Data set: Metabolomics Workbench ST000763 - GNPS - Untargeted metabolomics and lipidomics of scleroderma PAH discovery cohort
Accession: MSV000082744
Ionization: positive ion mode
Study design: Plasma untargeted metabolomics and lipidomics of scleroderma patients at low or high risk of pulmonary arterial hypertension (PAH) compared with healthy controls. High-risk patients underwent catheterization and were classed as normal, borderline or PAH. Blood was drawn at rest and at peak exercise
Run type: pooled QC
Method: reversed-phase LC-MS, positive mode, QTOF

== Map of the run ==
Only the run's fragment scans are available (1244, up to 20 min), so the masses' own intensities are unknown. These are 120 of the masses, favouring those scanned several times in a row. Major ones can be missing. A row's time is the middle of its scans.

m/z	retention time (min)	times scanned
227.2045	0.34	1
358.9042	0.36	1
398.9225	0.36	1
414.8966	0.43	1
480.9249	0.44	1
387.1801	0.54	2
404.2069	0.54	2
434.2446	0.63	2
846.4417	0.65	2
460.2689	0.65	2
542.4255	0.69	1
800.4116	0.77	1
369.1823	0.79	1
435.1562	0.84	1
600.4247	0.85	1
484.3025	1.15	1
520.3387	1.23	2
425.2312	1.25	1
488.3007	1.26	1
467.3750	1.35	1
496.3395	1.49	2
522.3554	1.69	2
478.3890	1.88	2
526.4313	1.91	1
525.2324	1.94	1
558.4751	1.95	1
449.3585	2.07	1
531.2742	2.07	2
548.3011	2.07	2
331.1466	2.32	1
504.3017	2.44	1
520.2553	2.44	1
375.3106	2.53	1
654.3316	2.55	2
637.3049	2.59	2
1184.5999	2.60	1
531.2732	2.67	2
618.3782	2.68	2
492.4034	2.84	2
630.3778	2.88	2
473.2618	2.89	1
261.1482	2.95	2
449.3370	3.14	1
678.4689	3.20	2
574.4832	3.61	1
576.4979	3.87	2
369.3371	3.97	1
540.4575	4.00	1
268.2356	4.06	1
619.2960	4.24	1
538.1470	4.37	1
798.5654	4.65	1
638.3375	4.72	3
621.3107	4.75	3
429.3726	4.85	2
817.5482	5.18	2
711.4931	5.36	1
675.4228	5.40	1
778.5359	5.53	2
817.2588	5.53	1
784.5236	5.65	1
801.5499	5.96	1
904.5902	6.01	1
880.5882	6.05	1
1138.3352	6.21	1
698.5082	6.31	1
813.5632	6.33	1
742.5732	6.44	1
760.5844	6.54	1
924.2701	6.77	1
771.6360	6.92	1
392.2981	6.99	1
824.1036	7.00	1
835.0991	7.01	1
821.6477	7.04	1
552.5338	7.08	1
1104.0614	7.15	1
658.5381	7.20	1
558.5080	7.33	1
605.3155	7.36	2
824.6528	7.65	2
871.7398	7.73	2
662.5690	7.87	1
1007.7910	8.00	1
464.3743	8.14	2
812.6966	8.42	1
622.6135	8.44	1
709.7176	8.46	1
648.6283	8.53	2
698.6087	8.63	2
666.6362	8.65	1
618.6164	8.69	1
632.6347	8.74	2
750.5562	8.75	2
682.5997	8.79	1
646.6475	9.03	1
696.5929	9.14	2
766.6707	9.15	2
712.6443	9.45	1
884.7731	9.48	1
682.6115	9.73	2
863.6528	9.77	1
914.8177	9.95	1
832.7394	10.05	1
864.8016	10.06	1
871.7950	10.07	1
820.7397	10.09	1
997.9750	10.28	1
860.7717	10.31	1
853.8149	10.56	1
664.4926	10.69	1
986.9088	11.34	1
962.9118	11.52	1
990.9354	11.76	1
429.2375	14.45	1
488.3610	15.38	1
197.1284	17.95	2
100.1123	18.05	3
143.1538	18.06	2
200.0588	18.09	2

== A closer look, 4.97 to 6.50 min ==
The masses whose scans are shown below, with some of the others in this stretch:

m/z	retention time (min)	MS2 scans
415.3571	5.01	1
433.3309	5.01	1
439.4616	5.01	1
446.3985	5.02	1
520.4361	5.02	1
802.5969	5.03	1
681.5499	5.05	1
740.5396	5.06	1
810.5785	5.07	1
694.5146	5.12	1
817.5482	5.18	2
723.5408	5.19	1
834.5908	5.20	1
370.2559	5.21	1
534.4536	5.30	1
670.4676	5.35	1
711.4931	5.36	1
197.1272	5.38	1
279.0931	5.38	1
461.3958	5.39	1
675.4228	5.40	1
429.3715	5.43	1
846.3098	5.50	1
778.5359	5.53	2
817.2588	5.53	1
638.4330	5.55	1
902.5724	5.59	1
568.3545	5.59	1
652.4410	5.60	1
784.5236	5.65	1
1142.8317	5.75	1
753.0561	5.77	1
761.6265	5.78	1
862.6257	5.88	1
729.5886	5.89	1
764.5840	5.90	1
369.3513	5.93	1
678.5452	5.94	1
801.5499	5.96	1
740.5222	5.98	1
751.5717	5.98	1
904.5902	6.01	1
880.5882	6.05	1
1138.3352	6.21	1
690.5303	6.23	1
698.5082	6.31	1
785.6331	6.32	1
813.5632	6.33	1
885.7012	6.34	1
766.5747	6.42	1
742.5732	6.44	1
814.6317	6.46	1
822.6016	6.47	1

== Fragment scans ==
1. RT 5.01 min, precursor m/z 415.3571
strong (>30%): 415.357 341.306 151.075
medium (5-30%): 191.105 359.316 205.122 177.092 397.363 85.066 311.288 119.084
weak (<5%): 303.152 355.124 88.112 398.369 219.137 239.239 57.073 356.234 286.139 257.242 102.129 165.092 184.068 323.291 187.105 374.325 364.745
The ion is C28H47O2+. A better scan would help confirm this.

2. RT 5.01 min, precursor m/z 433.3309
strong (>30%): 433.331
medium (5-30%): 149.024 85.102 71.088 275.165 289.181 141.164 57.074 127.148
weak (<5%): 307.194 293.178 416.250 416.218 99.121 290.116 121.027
C27H45O4+; most likely C27H44O4 as [M+H]+. No structure assigned. (p = 1.00). Class: Benzene and substituted derivatives.
Peaks: 433.331 = precursor; 289.181 = C18H25O3+; 275.165 = C17H23O3+; 149.024 = C8H5O3+; 141.164 = C10H21+; 127.148 = C9H19+; 85.102 = C6H13+

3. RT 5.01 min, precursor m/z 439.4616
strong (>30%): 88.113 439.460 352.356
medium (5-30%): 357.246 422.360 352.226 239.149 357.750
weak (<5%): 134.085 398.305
The ion is C28H59N2O+. A better scan would help confirm this. (p = 0.92).
Peaks: 439.460 = precursor; 352.356 = C23H46NO+; 88.113 = C5H14N+

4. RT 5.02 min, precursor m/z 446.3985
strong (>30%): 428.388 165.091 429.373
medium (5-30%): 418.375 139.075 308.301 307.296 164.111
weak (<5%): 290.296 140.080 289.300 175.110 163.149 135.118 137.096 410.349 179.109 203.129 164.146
The ion is C29H52NO2+. Another ion of the same compound would help confirm this. (p = 0.92).
Peaks: 429.373 = C29H49O2+; 428.388 = C29H50NO+; 165.091 = C10H13O2+; 139.075 = C8H11O2+

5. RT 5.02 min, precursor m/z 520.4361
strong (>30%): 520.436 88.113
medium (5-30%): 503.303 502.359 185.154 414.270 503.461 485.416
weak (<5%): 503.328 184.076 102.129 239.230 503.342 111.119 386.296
Fragments with one fitting formula: 88.113 C5H14N+. Formula candidates: C32H58NO4+ 0.23.

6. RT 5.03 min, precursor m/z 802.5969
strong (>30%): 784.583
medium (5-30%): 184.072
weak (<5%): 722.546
C44H85NO9P+; most likely C44H84NO9P as [M+H]+. No structure assigned. (p = 0.79).
Peaks: 784.583 = C44H83NO8P+; 184.072 = C5H15NO4P+

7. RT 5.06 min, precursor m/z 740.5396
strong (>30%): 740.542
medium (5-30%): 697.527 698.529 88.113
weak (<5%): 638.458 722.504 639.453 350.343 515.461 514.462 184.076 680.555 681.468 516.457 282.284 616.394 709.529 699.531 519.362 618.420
Mass differences fit C2H2O to 698.529. Fragments with one fitting formula: 88.113 C5H14N+.

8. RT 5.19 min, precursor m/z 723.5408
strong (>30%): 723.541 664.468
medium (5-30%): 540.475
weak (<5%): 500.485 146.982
Tentatively the lipid SM 34:2;O2 (C39H77N2O6P, [M+Na]+). (p = 0.55).
Peaks: 723.541 = precursor; 664.468 = C36H68NNaO6P+

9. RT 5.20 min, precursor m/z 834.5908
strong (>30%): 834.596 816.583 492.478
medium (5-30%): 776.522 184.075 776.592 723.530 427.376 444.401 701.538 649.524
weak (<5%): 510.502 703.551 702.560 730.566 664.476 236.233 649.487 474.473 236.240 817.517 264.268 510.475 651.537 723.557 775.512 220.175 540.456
C44H84NO13+; most likely C44H83NO13 as [M+H]+. No structure assigned. (p = 0.91). Class: Sphingolipids.
Peaks: 834.596 = precursor; 816.583 = C44H82NO12+; 776.592 = C42H82NO11+; 776.522 = C40H74NO13+; 723.530 = C38H75O12+; 703.551 = C43H75O7+; 701.538 = C43H73O7+; 649.524 = C36H73O9+; 649.487 = C35H69O10+; 492.478 = C32H62NO2+; 427.376 = C26H51O4+; 264.268 = C18H34N+; 184.075 = C12H10NO+

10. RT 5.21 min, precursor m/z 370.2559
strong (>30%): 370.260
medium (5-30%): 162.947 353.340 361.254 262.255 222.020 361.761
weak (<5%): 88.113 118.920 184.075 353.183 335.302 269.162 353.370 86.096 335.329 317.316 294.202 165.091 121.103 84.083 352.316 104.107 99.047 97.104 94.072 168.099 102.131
Fragments with one fitting formula: 88.113 C5H14N+, 86.096 C5H12N+.

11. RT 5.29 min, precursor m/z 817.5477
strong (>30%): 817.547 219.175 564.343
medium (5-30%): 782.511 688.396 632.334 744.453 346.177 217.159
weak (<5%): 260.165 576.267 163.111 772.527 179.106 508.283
C48H73N4O7+; most likely C48H69N3O7 as [M+NH4]+. No structure assigned. (p = 0.74). Class: Benzene and substituted derivatives.
Peaks: 817.547 = precursor; 782.511 = C48H68N3O6+; 688.396 = C40H54N3O7+; 632.334 = C36H46N3O7+; 564.343 = C33H46N3O5+; 346.177 = C18H24N3O4+; 260.165 = C16H22NO2+; 219.175 = C15H23O+; 217.159 = C15H21O+
Candidates for C48H69N3O7 [M+NH4]+, with the chance of each: CC(C)(C)c1cc(Cn2c(=O)n(Cc3cc(C(C)(C)C)c(O)c(C(C)(C)C)c3)c(=O)n(C(O)c3cc(C(C)(C)C)c(O)c(C(C)(C)C)c3)c2=O)cc(C(C)(C)C)c1O (in silico) 12%; CC(C)(C)c1cc(Cn2c(=O)n(Cc3cc(C(C)(C)C)c(O)c(C(C)(C)C)c3)c(=O)n(Cc3cc(C(C)(C)C)c(O)c(C(C)(C)CO)c3)c2=O)cc(C(C)(C)C)c1O (in silico) 4%; none of these 84%

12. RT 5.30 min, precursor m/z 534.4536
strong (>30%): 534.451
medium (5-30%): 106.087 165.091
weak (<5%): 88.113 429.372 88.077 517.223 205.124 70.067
Best ion formula, uncertain: C33H60NO4+. A better scan would help confirm this. (p = 0.51).
Peaks: 534.451 = precursor; 429.372 = C29H49O2+; 165.091 = C10H13O2+; 106.087 = C4H12NO2+

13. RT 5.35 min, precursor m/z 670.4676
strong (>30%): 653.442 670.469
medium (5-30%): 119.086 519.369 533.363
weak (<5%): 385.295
C40H64NO7+; most likely C40H60O7 as [M+NH4]+. No structure assigned. (p = 0.79).
Peaks: 670.469 = precursor; 653.442 = C40H61O7+; 519.369 = C31H51O6+; 119.086 = C9H11+

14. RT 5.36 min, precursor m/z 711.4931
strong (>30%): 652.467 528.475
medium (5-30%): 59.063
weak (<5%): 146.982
Best ion formula, uncertain: C42H67N2O7+. Another ion of the same compound would help confirm this. (p = 0.83).
Peaks: 652.467 = C41H64O6+•

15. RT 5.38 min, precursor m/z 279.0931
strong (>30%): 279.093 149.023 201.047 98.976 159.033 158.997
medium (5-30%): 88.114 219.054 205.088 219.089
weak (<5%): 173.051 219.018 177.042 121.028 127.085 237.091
The ion is C18H16OP+. Some main peaks are unassigned, so the spectrum may be mixed.

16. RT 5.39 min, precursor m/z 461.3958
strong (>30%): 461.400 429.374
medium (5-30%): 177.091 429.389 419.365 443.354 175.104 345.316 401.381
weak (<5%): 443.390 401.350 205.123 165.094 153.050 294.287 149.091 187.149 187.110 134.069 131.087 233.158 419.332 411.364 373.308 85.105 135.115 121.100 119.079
Best ion formula, uncertain: C30H53O3+. A better scan would help confirm this. (p = 0.78).
Peaks: 461.400 = precursor; 443.390 = C30H51O2+; 429.374 = C29H49O2+; 411.364 = C29H47O+; 401.381 = C28H49O+; 345.316 = C24H41O+; 205.123 = C13H17O2+; 187.149 = C14H19+; 177.091 = C11H13O2+; 131.087 = C10H11+

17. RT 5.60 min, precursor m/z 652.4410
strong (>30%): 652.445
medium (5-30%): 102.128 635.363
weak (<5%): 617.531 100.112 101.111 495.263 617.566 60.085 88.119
Fragments with one fitting formula: 102.128 C6H16N+, 100.112 C6H14N+.

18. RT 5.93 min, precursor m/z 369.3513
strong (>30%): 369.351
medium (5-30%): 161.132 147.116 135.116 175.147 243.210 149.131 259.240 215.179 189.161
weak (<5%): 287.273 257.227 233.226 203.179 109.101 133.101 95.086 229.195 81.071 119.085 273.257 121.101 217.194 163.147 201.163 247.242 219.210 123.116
The ion is C27H45+. (p = 1.00). Class: Steroids and steroid derivatives.
Peaks: 369.351 = precursor; 287.273 = C21H35+; 273.257 = C20H33+; 257.227 = C19H29+; 247.242 = C18H31+; 243.210 = C18H27+; 233.226 = C17H29+; 229.195 = C17H25+; 219.210 = C16H27+; 217.194 = C16H25+; 215.179 = C16H23+; 203.179 = C15H23+; 175.147 = C13H19+; 161.132 = C12H17+; 147.116 = C11H15+; 135.116 = C10H15+; 133.101 = C10H13+; 123.116 = C9H15+; 121.101 = C9H13+; 119.085 = C9H11+; 109.101 = C8H13+; 95.086 = C7H11+; 81.071 = C6H9+

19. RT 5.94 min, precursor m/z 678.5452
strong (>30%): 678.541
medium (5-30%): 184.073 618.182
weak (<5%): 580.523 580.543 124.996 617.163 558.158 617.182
ether phosphatidylcholine; PC O-29:0; C37H76NO7P; [M+H]+. Only the total of carbons and double bonds is known.
Peaks: 678.541 = precursor; 184.073 = C5H15NO4P+

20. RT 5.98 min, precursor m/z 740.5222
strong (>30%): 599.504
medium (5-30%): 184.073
The ion is C41H75NO8P+. (p = 1.00).
Peaks: 599.504 = C39H67O4+; 184.073 = C5H15NO4P+

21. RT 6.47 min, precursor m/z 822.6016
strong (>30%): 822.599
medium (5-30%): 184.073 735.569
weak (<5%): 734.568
C47H85NO8P+; most likely C47H84NO8P as [M+H]+. No structure assigned. (p = 0.91). Class: Glycerophospholipids.
Peaks: 822.599 = precursor; 735.569 = C44H80O6P+; 184.073 = C5H15NO4P+

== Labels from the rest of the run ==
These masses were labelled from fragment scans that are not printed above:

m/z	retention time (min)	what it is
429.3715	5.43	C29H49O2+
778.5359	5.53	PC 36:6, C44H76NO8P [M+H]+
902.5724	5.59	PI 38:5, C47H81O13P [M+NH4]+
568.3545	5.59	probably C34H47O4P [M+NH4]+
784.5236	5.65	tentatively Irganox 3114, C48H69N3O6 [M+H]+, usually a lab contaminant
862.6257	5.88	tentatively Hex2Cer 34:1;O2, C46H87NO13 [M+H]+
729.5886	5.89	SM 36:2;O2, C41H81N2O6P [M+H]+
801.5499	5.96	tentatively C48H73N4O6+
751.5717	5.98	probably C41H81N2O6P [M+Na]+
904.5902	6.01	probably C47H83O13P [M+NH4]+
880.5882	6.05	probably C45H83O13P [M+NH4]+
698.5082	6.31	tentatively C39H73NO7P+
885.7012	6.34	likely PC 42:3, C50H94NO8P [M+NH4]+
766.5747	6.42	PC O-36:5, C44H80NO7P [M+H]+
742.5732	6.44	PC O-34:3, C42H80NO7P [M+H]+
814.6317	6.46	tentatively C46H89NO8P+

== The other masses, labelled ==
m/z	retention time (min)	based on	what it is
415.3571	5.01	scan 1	probably C28H47O2+
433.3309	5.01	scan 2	probably C27H44O4 [M+H]+
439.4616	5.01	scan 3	probably C28H59N2O+
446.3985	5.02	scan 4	probably C29H52NO2+
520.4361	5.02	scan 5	no label
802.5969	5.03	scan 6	probably C44H84NO9P [M+H]+
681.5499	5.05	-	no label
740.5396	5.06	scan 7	no label
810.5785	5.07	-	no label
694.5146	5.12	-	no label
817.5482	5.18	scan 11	probably C48H69N3O7 [M+NH4]+
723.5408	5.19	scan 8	tentatively SM 34:2;O2, C39H77N2O6P [M+Na]+
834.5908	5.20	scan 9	probably C44H83NO13 [M+H]+
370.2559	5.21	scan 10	no label
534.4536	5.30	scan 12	tentatively C33H60NO4+
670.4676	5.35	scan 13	probably C40H60O7 [M+NH4]+
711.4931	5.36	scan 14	tentatively C42H67N2O7+
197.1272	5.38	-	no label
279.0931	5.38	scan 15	probably C18H16OP+ (the spectrum may be mixed)
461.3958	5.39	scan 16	tentatively C30H53O3+
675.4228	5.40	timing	probably [M+Na]+ of the molecule that gives 670.4676 (C40H60O7)
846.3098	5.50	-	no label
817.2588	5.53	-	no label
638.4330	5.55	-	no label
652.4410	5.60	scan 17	no label
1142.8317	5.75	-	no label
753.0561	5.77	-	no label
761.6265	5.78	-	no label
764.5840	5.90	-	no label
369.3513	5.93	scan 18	C27H45+
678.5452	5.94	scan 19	PC O-29:0, C37H76NO7P [M+H]+
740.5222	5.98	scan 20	C41H75NO8P+
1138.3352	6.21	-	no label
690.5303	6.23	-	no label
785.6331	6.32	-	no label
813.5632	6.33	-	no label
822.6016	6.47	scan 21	probably C47H84NO8P [M+H]+

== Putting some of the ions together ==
- At 5.35 min, 2 masses probably come from one molecule, C40H60O7: 670.4676 [M+NH4]+ and 675.4228 [M+Na]+.